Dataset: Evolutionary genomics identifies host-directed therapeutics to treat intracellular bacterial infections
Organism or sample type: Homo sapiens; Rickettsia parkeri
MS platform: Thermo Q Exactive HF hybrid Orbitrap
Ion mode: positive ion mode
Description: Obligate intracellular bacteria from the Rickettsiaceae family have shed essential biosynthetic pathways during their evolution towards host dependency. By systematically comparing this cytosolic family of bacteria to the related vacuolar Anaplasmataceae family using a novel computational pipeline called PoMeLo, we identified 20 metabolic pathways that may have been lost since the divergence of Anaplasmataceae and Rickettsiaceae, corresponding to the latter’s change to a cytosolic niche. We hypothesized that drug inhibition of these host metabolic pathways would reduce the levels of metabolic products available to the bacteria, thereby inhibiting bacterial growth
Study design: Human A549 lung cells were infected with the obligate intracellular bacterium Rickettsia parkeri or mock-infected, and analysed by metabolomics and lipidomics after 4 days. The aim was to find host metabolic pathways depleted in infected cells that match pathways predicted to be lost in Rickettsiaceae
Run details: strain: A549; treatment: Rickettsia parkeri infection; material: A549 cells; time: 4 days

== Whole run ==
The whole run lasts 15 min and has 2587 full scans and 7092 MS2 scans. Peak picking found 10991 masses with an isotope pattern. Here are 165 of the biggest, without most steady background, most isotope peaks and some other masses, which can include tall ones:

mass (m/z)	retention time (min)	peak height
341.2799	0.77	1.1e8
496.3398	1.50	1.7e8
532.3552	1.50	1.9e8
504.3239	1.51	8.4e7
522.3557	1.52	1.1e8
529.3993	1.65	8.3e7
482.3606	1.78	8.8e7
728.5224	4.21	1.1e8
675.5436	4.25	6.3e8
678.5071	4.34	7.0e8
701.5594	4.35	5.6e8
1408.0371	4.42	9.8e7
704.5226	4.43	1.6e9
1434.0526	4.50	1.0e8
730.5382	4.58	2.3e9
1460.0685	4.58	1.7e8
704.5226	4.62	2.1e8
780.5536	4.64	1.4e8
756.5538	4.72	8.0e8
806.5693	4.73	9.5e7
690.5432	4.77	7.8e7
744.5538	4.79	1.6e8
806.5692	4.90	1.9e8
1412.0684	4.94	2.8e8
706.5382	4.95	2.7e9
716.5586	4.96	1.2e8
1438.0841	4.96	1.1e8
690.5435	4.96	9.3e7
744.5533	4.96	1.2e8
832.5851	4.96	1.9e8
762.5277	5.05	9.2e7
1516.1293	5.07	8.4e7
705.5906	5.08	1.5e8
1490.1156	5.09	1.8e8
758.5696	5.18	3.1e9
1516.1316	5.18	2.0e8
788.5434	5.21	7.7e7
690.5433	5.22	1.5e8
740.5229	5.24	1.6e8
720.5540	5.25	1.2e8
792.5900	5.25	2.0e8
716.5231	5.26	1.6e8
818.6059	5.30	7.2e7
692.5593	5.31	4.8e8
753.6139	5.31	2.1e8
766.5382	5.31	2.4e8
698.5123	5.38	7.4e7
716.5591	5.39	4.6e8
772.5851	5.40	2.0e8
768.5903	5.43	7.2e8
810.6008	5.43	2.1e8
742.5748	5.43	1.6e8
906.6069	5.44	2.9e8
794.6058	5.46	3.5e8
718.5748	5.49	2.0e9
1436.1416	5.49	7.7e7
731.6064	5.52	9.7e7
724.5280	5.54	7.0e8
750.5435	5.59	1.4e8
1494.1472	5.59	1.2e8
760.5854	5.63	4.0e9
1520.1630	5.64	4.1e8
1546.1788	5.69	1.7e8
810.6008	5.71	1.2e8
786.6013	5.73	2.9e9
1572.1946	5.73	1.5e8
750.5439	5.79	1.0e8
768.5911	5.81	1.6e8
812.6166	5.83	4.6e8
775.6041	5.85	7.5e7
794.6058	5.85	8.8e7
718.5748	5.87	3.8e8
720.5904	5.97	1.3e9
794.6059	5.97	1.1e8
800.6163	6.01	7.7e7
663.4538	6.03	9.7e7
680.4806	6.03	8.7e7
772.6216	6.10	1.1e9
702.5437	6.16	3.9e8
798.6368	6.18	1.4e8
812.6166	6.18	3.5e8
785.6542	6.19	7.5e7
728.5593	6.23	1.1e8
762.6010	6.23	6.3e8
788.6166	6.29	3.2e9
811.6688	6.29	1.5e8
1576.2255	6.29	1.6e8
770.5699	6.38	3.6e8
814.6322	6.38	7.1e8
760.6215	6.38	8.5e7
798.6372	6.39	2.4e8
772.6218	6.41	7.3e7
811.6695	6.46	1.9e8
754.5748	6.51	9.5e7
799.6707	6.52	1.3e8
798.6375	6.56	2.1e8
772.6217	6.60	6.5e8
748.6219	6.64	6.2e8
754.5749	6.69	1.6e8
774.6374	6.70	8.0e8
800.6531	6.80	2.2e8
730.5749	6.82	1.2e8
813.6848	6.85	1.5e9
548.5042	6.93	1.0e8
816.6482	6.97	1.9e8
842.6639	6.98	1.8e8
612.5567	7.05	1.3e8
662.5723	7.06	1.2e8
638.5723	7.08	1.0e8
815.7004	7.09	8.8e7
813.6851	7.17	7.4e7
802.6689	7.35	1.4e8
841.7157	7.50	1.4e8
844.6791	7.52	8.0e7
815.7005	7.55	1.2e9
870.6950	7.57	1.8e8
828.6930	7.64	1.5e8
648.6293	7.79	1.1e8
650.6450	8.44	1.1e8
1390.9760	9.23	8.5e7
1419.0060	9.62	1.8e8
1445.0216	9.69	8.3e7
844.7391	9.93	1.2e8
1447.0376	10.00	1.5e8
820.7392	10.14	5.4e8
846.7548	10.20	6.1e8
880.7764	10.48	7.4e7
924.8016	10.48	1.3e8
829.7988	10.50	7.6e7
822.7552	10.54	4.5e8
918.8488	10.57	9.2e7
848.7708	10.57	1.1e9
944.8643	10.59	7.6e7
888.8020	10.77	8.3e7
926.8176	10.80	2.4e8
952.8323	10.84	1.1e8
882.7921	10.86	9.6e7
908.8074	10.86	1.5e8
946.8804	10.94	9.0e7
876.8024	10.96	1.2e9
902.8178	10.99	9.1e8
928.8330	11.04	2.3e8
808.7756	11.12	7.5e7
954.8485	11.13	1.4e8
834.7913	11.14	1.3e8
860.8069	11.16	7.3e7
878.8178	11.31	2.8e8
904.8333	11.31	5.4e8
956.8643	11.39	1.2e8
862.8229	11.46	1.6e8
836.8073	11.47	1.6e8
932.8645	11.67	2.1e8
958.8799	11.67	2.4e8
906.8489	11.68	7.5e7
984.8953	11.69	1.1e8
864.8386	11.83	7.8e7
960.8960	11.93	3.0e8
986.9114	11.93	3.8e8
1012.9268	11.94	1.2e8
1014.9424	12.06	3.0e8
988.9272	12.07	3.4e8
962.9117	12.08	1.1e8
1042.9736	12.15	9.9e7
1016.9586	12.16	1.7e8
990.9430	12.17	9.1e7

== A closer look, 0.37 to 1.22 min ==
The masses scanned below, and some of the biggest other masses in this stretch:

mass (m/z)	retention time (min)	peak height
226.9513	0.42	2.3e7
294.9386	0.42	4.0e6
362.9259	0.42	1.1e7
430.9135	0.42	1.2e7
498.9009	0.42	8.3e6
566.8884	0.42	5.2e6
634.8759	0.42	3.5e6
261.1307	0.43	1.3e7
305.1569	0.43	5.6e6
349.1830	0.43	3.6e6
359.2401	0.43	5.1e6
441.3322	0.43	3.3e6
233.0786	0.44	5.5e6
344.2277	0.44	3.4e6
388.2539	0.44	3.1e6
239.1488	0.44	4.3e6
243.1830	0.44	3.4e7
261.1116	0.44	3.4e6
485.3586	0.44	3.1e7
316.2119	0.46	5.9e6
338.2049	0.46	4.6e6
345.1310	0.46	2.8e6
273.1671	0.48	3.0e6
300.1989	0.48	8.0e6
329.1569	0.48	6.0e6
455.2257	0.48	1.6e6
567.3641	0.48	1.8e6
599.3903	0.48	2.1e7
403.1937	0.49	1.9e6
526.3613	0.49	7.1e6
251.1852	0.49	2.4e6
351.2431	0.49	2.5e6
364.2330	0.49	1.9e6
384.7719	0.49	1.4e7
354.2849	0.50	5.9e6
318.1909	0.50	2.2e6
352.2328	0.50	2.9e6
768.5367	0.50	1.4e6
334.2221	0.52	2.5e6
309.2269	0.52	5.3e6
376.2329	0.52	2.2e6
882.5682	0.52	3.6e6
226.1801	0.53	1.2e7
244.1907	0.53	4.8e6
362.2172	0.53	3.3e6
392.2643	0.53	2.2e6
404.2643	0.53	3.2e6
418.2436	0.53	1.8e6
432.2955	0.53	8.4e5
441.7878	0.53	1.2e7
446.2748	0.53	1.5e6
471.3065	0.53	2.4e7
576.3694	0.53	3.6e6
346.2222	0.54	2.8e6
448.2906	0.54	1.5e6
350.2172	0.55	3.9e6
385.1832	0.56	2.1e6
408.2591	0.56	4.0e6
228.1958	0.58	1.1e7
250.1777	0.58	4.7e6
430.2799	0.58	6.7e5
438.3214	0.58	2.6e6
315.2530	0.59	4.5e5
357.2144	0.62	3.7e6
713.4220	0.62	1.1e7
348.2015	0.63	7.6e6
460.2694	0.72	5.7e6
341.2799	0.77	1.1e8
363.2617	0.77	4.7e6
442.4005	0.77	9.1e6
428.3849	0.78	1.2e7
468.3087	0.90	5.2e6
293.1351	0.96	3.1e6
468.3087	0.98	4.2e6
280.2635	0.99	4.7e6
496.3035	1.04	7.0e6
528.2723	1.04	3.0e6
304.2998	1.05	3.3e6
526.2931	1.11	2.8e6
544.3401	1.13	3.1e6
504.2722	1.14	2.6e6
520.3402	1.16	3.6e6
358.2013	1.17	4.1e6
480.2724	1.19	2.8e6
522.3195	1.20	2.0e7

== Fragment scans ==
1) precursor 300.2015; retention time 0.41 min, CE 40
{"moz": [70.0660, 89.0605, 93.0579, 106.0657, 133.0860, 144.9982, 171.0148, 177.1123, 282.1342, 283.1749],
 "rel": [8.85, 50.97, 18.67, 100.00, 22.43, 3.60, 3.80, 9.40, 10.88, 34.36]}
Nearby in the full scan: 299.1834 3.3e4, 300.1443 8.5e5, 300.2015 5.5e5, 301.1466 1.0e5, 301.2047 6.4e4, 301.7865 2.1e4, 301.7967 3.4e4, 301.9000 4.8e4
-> Ion formula C12H30NO7+; adduct and structure open. Likely class: Organooxygen compounds.
Fragment ions: 89.0605 = C4H9O2+; 133.0860 = C6H13O3+

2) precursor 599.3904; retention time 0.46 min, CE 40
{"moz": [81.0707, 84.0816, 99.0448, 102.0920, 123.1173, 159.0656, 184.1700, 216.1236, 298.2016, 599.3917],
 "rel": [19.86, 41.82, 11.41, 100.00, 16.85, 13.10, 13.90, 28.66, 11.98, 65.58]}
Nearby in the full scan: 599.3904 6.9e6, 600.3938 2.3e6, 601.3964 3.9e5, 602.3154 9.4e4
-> Low-mass fragments fit 123.1173 C9H15+, 102.0920 C5H12NO+, 99.0448 C5H7O2+, 84.0816 C5H10N+, 81.0707 C6H9+. Often a marker: 84.0816 (lysine or pipecolate immonium); isomers are possible. Formula: undetermined. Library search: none.

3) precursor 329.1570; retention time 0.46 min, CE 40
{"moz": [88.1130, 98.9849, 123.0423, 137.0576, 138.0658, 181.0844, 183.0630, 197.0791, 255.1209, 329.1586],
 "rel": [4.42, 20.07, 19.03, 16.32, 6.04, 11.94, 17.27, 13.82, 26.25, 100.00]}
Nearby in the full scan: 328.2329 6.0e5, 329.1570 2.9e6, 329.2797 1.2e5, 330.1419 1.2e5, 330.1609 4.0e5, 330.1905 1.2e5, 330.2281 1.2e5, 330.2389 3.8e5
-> C14H26NaO7+; most likely C14H26O7 as [M+Na]+. No structure assigned. This scan alone may not settle the call.
Fragment ions: 123.0423 = C5H8NaO2+; 137.0576 = C6H10NaO2+; 181.0844 = C8H14NaO3+; 183.0630 = C7H12NaO4+; 197.0791 = C8H14NaO4+; 329.1586 = C14H26NaO7+ (precursor)

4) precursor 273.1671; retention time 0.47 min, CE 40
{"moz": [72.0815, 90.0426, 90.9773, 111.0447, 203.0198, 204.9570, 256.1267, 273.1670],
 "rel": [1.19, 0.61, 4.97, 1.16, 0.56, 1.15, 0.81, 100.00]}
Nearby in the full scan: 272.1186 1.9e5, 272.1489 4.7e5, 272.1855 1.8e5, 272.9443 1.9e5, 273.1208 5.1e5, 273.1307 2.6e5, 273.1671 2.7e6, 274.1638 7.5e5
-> Low-mass fragments fit 72.0815 C4H10N+. Formula: undetermined. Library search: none.

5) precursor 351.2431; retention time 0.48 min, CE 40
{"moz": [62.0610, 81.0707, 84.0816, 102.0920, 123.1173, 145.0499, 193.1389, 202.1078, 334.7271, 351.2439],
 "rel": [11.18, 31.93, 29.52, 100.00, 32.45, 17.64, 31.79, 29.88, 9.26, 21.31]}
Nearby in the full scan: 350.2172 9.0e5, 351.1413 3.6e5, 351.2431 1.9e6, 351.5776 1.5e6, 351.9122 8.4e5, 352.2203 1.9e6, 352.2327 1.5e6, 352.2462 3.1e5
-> Formula candidates: C23H31N2O+ 0.60. Top candidate: [M+H]+ of C23H30N2O. If C23H31N2O+: assigned ions: 123.1173 C9H15+, 102.0920 C5H12NO+, 84.0816 C5H10N+, 81.0707 C6H9+, 62.0610 C2H8NO+. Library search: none. The spectrum may be mixed.

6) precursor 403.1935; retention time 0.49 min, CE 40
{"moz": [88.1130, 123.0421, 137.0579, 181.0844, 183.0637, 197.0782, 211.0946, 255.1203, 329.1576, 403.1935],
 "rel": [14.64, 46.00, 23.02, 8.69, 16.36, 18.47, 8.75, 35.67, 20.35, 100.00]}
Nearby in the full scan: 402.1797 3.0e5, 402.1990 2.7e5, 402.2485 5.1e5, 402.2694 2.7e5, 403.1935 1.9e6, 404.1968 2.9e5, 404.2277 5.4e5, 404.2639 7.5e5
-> Low-mass fragments fit 88.1130 C5H14N+. Formula: undetermined. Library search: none.

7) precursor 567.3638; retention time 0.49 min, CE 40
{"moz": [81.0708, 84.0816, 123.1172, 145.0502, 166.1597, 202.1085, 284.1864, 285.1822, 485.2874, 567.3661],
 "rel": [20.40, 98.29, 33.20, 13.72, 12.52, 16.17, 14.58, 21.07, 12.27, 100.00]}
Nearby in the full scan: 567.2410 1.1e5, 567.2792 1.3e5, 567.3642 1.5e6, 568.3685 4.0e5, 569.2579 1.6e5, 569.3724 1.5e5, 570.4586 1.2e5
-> Formula candidates: C30H51N2O8+ 0.65. If C30H51N2O8+: fragments: 485.2874 C24H41N2O8+, 285.1822 C14H25N2O4+, 202.1085 C9H16NO4+, 166.1597 C11H20N+, 145.0502 C6H9O4+, 123.1172 C9H15+, 84.0816 C5H10N+, 81.0708 C6H9+. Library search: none.

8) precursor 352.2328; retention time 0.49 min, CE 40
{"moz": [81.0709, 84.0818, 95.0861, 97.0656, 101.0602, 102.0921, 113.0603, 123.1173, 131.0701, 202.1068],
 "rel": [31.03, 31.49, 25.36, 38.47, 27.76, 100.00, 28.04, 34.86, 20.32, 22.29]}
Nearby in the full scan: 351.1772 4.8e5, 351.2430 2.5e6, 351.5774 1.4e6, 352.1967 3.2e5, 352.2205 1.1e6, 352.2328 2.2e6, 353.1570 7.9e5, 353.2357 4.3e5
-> Ion formula C16H34NO7+; adduct and structure open. This ion alone may not settle the call.
Fragment ions: 81.0709 = C6H9+; 84.0818 = C5H10N+; 95.0861 = C7H11+; 97.0656 = C6H9O+; 101.0602 = C5H9O2+; 102.0921 = C5H12NO+; 113.0603 = C6H9O2+; 123.1173 = C9H15+

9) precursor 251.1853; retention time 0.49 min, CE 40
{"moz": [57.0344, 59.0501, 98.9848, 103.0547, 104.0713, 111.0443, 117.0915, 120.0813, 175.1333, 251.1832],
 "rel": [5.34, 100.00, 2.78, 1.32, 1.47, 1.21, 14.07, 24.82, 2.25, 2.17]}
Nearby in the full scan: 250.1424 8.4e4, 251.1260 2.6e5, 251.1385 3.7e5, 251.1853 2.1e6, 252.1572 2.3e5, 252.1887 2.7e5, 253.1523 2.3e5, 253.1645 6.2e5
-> Formula candidates: C12H27O5+ 0.87. Top candidate: [M+H]+ of C12H26O5. If C12H27O5+: fragment formulas: 117.0915 C6H13O2+, 59.0501 C3H7O+, 57.0344 C3H5O+. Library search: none.

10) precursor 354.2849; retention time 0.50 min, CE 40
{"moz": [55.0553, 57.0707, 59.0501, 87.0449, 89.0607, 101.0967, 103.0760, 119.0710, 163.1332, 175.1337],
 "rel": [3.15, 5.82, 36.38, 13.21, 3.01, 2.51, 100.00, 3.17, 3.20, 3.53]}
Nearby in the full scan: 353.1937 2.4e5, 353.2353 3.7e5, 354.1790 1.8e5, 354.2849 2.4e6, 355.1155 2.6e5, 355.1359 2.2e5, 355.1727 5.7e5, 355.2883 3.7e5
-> C17H40NO6+; most likely C17H36O6 as [M+NH4]+. No structure assigned. Likely class: Organooxygen compounds.
Candidates for C17H36O6 [M+NH4]+, with the chance of each: CCCCOCCOCCOCOCCOCCOCCCC 0.38; something else 0.62
Fragment ions: 57.0707 = C4H9+; 59.0501 = C3H7O+; 87.0449 = C4H7O2+; 103.0760 = C5H11O2+

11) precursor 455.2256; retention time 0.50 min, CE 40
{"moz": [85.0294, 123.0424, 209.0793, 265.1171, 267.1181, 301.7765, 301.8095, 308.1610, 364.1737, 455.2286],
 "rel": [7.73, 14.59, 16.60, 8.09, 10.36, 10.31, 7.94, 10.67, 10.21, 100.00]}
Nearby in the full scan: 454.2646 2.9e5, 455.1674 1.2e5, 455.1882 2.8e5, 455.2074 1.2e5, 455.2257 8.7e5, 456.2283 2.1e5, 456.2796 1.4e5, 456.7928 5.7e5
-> Ion formula probably C21H36NaO9+. This spectrum alone may not be enough to confirm it.
Fragment ions: 85.0294 = C4H5O2+; 123.0424 = C5H8NaO2+; 209.0793 = C9H14NaO4+; 455.2286 = C21H36NaO9+ (precursor)

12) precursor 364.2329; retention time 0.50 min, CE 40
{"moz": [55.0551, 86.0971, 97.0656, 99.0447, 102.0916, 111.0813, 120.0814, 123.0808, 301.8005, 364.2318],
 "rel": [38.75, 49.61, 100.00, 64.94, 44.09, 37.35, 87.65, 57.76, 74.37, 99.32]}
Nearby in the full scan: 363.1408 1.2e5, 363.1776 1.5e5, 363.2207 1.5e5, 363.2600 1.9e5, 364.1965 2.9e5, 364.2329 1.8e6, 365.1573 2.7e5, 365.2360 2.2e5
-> Low-mass fragments fit 123.0808 C8H11O+, 120.0814 C8H10N+, 111.0813 C7H11O+, 102.0916 C5H12NO+, 99.0447 C5H7O2+, 97.0656 C6H9O+, 86.0971 C5H12N+, 55.0551 C4H7+. Often a marker: 120.0814 (phenylalanine immonium), 86.0971 (leucine or isoleucine immonium); isomers are possible. Formula: undetermined. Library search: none.

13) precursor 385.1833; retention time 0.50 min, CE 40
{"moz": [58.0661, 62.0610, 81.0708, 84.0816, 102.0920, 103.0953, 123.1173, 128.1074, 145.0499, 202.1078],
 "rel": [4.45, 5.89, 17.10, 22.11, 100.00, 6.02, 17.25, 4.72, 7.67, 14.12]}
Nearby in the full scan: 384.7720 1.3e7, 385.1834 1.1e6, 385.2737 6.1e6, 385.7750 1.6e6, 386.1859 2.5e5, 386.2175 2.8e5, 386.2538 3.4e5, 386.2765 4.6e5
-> Low-mass fragments fit 123.1173 C9H15+, 102.0920 C5H12NO+, 84.0816 C5H10N+, 81.0708 C6H9+, 62.0610 C2H8NO+. Often a marker: 84.0816 (lysine or pipecolate immonium); isomers are possible. Formula: undetermined. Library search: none. The spectrum may be mixed.

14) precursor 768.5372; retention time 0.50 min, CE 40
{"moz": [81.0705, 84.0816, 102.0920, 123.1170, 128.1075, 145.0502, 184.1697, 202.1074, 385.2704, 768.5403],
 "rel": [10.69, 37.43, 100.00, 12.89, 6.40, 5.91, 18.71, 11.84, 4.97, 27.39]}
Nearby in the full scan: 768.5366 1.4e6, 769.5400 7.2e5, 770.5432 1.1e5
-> Low-mass fragments fit 128.1075 C7H14NO+, 102.0920 C5H12NO+, 84.0816 C5H10N+, 81.0705 C6H9+. Often a marker: 84.0816 (lysine or pipecolate immonium); isomers are possible. Formula: undetermined. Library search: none.

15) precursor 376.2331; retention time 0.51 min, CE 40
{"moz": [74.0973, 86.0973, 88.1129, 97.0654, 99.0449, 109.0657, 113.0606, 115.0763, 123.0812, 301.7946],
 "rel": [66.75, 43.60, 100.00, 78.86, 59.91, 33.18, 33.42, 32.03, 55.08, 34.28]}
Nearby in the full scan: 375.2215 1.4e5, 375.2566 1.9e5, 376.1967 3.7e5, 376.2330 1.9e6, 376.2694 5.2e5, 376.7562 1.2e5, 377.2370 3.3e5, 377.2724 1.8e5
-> Ion formula C18H34NO7+; adduct and structure open.
Fragment ions: 97.0654 = C6H9O+; 99.0449 = C5H7O2+; 109.0657 = C7H9O+; 113.0606 = C6H9O2+; 115.0763 = C6H11O2+; 123.0812 = C8H11O+

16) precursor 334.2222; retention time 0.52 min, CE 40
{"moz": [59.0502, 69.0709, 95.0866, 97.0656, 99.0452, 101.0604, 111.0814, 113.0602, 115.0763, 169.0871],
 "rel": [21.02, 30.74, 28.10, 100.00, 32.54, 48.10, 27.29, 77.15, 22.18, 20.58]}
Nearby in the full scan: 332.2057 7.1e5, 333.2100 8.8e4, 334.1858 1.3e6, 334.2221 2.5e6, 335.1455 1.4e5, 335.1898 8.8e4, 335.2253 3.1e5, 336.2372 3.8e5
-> C16H32NO6+; most likely C16H28O6 as [M+NH4]+. No structure assigned.
Fragment ions: 59.0502 = C3H7O+; 69.0709 = C5H9+; 95.0866 = C7H11+; 97.0656 = C6H9O+; 99.0452 = C5H7O2+; 101.0604 = C5H9O2+; 111.0814 = C7H11O+; 113.0602 = C6H9O2+; 115.0763 = C6H11O2+; 169.0871 = C9H13O3+

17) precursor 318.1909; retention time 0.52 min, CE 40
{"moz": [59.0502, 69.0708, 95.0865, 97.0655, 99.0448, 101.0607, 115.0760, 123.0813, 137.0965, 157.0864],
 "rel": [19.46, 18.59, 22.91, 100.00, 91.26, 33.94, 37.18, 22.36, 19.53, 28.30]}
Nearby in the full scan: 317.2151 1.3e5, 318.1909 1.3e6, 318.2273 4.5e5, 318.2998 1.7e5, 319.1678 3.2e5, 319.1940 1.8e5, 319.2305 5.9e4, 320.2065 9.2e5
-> Ion formula C15H28NO6+; adduct and structure open.
Fragment ions: 59.0502 = C3H7O+; 69.0708 = C5H9+; 95.0865 = C7H11+; 97.0655 = C6H9O+; 99.0448 = C5H7O2+; 101.0607 = C5H9O2+; 115.0760 = C6H11O2+; 123.0813 = C8H11O+; 137.0965 = C9H13O+; 157.0864 = C8H13O3+

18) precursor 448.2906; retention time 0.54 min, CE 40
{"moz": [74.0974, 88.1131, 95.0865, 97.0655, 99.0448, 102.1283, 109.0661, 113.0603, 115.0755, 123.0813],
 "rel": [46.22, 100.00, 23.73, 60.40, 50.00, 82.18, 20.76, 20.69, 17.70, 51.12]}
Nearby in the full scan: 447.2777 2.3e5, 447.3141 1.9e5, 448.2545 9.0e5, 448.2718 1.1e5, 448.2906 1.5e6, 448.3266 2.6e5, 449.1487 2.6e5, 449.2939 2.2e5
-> Ion formula C22H42NO8+; adduct and structure open.
Fragment ions: 95.0865 = C7H11+; 97.0655 = C6H9O+; 99.0448 = C5H7O2+; 109.0661 = C7H9O+; 113.0603 = C6H9O2+; 115.0755 = C6H11O2+; 123.0813 = C8H11O+

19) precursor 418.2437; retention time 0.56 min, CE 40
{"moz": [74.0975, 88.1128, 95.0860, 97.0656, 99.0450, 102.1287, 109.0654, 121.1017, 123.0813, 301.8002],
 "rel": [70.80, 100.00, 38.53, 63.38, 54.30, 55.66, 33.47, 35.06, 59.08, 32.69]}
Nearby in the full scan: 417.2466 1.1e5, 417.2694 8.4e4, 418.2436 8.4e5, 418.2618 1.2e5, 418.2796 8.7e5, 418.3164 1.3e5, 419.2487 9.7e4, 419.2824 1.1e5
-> Ion formula C20H36NO8+; adduct and structure open. This scan alone may not settle the call. The spectrum may be mixed.
Fragment ions: 95.0860 = C7H11+; 97.0656 = C6H9O+; 99.0450 = C5H7O2+; 109.0654 = C7H9O+; 121.1017 = C9H13+; 123.0813 = C8H11O+

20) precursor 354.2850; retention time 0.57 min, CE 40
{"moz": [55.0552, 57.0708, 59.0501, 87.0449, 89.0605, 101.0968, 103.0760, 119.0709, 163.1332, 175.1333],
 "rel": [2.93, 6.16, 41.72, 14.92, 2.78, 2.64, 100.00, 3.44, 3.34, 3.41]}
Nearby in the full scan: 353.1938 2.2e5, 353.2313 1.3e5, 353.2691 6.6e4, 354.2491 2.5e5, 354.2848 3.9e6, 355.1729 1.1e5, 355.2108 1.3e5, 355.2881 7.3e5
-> C17H40NO6+; most likely C17H36O6 as [M+NH4]+. No structure assigned. Likely class: Organooxygen compounds.
Candidates for C17H36O6 [M+NH4]+, with the chance of each: CCCCOCCOCCOCOCCOCCOCCCC 0.38; something else 0.62
Fragment ions: 57.0708 = C4H9+; 59.0501 = C3H7O+; 87.0449 = C4H7O2+; 103.0760 = C5H11O2+

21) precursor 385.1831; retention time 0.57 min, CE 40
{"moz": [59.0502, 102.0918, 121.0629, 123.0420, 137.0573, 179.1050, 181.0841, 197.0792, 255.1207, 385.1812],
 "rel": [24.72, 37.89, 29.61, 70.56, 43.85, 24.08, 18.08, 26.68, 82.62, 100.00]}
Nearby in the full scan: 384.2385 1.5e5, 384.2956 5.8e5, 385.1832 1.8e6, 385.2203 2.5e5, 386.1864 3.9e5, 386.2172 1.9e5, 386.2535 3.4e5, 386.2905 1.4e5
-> Low-mass fragments fit 102.0918 C5H12NO+. Formula: undetermined. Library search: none.

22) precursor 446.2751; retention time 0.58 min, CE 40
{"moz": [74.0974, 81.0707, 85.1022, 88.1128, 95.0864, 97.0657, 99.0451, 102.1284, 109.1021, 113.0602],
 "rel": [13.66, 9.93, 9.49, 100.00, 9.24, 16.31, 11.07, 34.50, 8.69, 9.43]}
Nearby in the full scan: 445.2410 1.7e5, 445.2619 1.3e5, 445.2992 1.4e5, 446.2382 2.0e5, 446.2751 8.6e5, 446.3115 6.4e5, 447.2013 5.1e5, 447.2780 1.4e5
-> Ion formula probably C22H40NO8+. This scan alone may not settle the call. The spectrum may be mixed.
Fragment ions: 81.0707 = C6H9+; 85.1022 = C6H13+; 95.0864 = C7H11+; 97.0657 = C6H9O+; 99.0451 = C5H7O2+; 109.1021 = C8H13+; 113.0602 = C6H9O2+

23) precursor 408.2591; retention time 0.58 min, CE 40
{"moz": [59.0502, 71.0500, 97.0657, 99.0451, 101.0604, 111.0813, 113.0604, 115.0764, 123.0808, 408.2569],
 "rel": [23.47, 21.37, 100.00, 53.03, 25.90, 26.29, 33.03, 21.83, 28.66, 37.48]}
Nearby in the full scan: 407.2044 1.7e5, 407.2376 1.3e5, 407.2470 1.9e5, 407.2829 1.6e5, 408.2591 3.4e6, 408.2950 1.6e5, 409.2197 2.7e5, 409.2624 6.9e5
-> Ion formula probably C19H38NO8+.
Fragment ions: 59.0502 = C3H7O+; 71.0500 = C4H7O+; 97.0657 = C6H9O+; 99.0451 = C5H7O2+; 101.0604 = C5H9O2+; 111.0813 = C7H11O+; 113.0604 = C6H9O2+; 115.0764 = C6H11O2+; 123.0808 = C8H11O+

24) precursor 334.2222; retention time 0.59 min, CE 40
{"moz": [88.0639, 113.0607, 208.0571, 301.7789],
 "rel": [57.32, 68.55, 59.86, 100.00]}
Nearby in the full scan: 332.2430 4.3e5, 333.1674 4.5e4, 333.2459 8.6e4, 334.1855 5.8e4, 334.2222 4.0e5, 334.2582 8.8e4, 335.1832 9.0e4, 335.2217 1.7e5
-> Ion formula C16H32NO6+; adduct and structure open. This scan alone may not settle the call. Much of the strong signal is not assigned to this ion.

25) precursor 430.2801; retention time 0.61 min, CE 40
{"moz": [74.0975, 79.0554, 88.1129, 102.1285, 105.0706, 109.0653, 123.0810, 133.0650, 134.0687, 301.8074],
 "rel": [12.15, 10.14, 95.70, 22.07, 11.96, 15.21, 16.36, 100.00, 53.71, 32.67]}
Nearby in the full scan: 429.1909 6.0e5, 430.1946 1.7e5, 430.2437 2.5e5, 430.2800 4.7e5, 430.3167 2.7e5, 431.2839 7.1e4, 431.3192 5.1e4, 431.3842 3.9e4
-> Ion formula C22H40NO7+; adduct and structure open. This ion alone may not settle the call.
Fragment ions: 74.0975 = C4H12N+; 79.0554 = C6H7+; 88.1129 = C5H14N+; 102.1285 = C6H16N+; 105.0706 = C8H9+; 109.0653 = C7H9O+; 123.0810 = C8H11O+; 133.0650 = C9H9O+

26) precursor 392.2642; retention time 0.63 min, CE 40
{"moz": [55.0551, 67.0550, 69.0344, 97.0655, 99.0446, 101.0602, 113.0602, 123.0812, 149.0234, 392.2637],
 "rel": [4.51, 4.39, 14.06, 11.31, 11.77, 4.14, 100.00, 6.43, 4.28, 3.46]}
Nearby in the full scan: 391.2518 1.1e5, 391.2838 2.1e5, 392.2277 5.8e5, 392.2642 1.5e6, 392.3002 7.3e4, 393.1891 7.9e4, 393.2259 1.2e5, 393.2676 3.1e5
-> Ion formula C19H38NO7+; adduct and structure open.
Candidates for C19H34O7 [M+NH4]+, with the chance of each: C=C(C)C(=O)OCCOCCOCCOCCOC(=O)CCCCCC 0.07; C#CCOCCOCCOCCOCCOCCCC(=O)OC(C)(C)C 0.04; something else 0.89
Fragment ions: 55.0551 = C4H7+; 67.0550 = C5H7+; 69.0344 = C4H5O+; 97.0655 = C6H9O+; 99.0446 = C5H7O2+; 101.0602 = C5H9O2+; 113.0602 = C6H9O2+; 123.0812 = C8H11O+; 149.0234 = C8H5O3+; 392.2637 = C19H38NO7+ (precursor)

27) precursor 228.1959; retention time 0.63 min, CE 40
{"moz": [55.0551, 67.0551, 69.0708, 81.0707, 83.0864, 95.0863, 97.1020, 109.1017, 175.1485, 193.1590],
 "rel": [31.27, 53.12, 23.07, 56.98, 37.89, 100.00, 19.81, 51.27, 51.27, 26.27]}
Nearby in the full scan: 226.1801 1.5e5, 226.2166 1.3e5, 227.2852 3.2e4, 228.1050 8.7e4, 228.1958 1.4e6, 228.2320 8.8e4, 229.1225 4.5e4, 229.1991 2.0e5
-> Ion formula C13H26NO2+; adduct and structure open.
Fragment ions: 55.0551 = C4H7+; 67.0551 = C5H7+; 69.0708 = C5H9+; 81.0707 = C6H9+; 83.0864 = C6H11+; 95.0863 = C7H11+; 97.1020 = C7H13+; 109.1017 = C8H13+; 175.1485 = C13H19+ loss of 2 H2O + NH3; 193.1590 = C13H21O+ loss of H2O + NH3

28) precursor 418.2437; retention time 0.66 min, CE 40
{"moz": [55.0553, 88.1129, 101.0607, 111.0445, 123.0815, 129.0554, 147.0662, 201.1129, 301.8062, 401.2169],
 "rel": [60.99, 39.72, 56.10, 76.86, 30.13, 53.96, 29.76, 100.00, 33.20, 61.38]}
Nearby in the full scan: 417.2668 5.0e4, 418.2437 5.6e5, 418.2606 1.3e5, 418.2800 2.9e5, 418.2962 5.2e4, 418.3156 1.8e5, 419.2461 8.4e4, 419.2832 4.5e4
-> Ion formula C20H36NO8+; adduct and structure open.
Fragment ions: 55.0553 = C4H7+; 101.0607 = C5H9O2+; 111.0445 = C6H7O2+; 123.0815 = C8H11O+; 129.0554 = C6H9O3+; 147.0662 = C6H11O4+; 201.1129 = C10H17O4+

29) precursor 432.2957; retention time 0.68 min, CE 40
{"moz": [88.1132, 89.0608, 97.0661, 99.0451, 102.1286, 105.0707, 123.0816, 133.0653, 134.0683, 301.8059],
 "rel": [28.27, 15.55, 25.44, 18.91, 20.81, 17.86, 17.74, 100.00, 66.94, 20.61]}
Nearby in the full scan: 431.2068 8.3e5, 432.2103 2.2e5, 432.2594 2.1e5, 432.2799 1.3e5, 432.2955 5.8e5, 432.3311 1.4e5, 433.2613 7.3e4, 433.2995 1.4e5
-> Low-mass fragments fit 133.0653 C9H9O+, 123.0816 C8H11O+, 105.0707 C8H9+, 102.1286 C6H16N+, 99.0451 C5H7O2+, 89.0608 C4H9O2+, 88.1132 C5H14N+. Often a marker: 89.0608 (polyethylene glycol unit); isomers are possible. Formula: undetermined. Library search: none. The spectrum may be mixed.

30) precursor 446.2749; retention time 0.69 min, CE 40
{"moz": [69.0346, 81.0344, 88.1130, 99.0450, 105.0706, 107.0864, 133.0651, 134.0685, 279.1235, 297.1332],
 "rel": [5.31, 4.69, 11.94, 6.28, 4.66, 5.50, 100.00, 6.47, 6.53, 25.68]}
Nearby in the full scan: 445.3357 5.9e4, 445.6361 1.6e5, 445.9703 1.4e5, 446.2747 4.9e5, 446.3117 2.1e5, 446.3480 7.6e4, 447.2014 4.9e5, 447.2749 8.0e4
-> Ion formula probably C22H40NO8+. This scan alone may not settle the call. The spectrum may be mixed.
Fragment ions: 69.0346 = C4H5O+; 81.0344 = C5H5O+; 99.0450 = C5H7O2+; 105.0706 = C8H9+; 107.0864 = C8H11+; 133.0651 = C9H9O+

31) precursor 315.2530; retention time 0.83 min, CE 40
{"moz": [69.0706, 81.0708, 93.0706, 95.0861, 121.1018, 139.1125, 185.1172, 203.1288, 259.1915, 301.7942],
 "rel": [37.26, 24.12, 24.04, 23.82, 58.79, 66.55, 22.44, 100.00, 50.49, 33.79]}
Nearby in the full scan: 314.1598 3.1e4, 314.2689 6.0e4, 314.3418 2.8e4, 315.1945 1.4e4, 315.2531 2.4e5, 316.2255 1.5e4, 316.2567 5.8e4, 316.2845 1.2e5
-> Tentative: Dibutyl sebacate (C18H34O4, [M+H]+), C(CCCCCCC(=O)OCCCC)CC(=O)OCCCC, or a close isomer. (Fatty Acyls).
Fragment ions: 69.0706 = C5H9+; 81.0708 = C6H9+; 93.0706 = C7H9+; 95.0861 = C7H11+; 121.1018 = C9H13+; 139.1125 = C9H15O+; 203.1288 = C10H19O4+; 259.1915 = C14H27O4+ loss of C4H8

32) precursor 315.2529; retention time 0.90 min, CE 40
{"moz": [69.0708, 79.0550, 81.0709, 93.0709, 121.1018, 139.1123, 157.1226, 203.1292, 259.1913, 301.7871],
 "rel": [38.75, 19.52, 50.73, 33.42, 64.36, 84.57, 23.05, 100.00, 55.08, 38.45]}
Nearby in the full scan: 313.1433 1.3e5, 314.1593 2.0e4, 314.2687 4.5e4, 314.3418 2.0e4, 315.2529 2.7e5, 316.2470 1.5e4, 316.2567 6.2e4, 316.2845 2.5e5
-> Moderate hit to Dibutyl sebacate, C(CC)COC(=O)CCCCCCCCC(=O)OCCCC; C18H34O4 as [M+H]+. The formula is firmer than the structure. Compound class: Fatty Acyls.
Fragment ions: 69.0708 = C5H9+; 79.0550 = C6H7+; 81.0709 = C6H9+; 93.0709 = C7H9+; 121.1018 = C9H13+; 139.1123 = C9H15O+; 157.1226 = C9H17O2+; 203.1292 = C10H19O4+; 259.1913 = C14H27O4+ loss of C4H8

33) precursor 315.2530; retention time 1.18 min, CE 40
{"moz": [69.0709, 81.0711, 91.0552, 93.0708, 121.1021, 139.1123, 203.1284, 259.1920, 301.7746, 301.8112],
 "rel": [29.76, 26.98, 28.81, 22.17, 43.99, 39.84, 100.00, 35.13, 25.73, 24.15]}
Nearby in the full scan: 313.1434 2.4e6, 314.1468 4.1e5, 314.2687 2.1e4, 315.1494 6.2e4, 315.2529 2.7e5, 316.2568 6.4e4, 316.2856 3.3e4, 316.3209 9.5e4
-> [M+H]+ of C18H34O4; best candidate, uncertain: Dibutyl sebacate, CCCCOC(=O)CCCCCCCCC(=O)OCCCC. Likely class: Fatty Acyls.
Candidates for C18H34O4 [M+H]+, with the chance of each: Dibutyl sebacate, CCCCOC(=O)CCCCCCCCC(=O)OCCCC 0.66; 1-O-butyl 10-O-(2-methylpropyl) decanedioate, CCCCOC(=O)CCCCCCCCC(=O)OCC(C)C 0.04; something else 0.30
Fragment ions: 69.0709 = C5H9+; 81.0711 = C6H9+; 91.0552 = C7H7+; 93.0708 = C7H9+; 121.1021 = C9H13+; 139.1123 = C9H15O+; 203.1284 = C10H19O4+; 259.1920 = C14H27O4+ loss of C4H8

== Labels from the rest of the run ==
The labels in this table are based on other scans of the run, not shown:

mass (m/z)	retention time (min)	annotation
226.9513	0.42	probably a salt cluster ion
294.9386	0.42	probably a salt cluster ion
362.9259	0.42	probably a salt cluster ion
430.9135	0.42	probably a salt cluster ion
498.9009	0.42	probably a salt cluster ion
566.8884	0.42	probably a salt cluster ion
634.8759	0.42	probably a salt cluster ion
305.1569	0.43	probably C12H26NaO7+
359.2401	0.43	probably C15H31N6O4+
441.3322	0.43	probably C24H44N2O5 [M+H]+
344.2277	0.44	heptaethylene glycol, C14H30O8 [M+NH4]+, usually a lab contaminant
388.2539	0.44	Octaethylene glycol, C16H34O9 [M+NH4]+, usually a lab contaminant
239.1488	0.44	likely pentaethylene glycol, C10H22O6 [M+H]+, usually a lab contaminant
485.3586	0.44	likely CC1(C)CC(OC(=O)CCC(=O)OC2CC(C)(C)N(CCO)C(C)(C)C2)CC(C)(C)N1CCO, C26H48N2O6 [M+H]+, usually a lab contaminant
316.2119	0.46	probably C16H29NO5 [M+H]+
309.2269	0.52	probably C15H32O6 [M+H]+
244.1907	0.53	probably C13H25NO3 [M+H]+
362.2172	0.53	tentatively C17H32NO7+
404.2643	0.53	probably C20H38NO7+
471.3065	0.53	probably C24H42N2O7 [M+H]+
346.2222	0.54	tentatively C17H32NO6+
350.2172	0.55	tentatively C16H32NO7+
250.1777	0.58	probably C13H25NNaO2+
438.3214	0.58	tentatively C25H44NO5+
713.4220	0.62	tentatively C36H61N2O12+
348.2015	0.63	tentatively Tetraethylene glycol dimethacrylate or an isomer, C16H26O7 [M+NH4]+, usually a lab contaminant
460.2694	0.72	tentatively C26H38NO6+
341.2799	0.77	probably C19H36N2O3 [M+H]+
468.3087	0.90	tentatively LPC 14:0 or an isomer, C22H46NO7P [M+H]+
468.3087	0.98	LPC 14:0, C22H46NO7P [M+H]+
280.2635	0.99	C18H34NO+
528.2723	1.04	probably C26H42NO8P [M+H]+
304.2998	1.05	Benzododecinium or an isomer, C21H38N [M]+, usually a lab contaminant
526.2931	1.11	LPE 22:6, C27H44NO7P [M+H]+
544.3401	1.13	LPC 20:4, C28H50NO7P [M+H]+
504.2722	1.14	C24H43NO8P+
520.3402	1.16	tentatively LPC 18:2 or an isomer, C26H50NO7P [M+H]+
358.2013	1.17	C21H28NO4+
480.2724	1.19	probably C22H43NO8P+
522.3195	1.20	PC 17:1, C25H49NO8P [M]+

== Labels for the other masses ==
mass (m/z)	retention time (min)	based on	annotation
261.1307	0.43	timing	probably [M+Na]+ of the molecule that gives 239.1488 (likely pentaethylene glycol), usually a lab contaminant
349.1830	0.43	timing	probably [M+Na]+ of the molecule that gives 344.2277 (heptaethylene glycol), usually a lab contaminant
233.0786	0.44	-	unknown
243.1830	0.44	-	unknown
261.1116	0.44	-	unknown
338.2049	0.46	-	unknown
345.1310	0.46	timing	probably [M+K]+ of the molecule that gives 329.1569 (C14H26O7)
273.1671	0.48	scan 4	unknown
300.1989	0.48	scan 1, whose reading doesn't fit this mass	unknown
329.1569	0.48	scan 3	probably C14H26O7 [M+Na]+
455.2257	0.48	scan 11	tentatively C21H36NaO9+
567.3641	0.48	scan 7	unknown
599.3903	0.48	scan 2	unknown
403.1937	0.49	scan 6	unknown
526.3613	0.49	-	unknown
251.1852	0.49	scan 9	unknown
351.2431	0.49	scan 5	unknown
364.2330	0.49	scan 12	unknown
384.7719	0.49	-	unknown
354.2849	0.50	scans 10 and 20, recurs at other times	probably C17H36O6 [M+NH4]+ (perhaps background, or a peak's tail)
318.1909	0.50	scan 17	C15H28NO6+
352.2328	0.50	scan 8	probably C16H34NO7+
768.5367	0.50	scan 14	unknown
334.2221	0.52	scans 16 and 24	probably C16H28O6 [M+NH4]+
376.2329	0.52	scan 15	C18H34NO7+
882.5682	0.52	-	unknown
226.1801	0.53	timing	probably [M+H-H2O]+ of the molecule that gives 244.1907 (C13H25NO3)
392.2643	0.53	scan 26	C19H38NO7+
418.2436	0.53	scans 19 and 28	probably C20H36NO8+ (the spectrum may be mixed)
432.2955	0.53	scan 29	unknown
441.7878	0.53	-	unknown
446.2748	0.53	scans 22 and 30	tentatively C22H40NO8+ (the spectrum may be mixed)
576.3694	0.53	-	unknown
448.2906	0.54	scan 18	C22H42NO8+
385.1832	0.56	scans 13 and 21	unknown
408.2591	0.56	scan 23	tentatively C19H38NO8+
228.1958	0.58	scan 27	C13H26NO2+
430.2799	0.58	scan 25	probably C22H40NO7+
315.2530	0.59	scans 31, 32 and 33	tentatively Dibutyl sebacate or an isomer, C18H34O4 [M+H]+, usually a lab contaminant
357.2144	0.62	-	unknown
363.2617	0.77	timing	probably [M+Na]+ of the molecule that gives 341.2799 (C19H36N2O3)
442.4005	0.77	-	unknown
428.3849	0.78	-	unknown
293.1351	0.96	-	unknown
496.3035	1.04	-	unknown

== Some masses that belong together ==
- At 0.44 min, 2 masses probably come from one molecule, heptaethylene glycol (C14H30O8), usually a lab contaminant: 344.2277 [M+NH4]+ and 349.1830 [M+Na]+.
- At 0.44 min, 2 masses probably come from one molecule, likely pentaethylene glycol (C10H22O6), usually a lab contaminant: 239.1488 [M+H]+ and 261.1307 [M+Na]+.
- At 0.48 min, 2 masses probably come from one molecule, C14H26O7: 329.1569 [M+Na]+ and 345.1310 [M+K]+.
- At 0.53 min, 2 masses probably come from one molecule, C13H25NO3: 244.1907 [M+H]+ and 226.1801 [M+H-H2O]+.
- At 0.77 min, 2 masses probably come from one molecule, C19H36N2O3: 341.2799 [M+H]+ and 363.2617 [M+Na]+.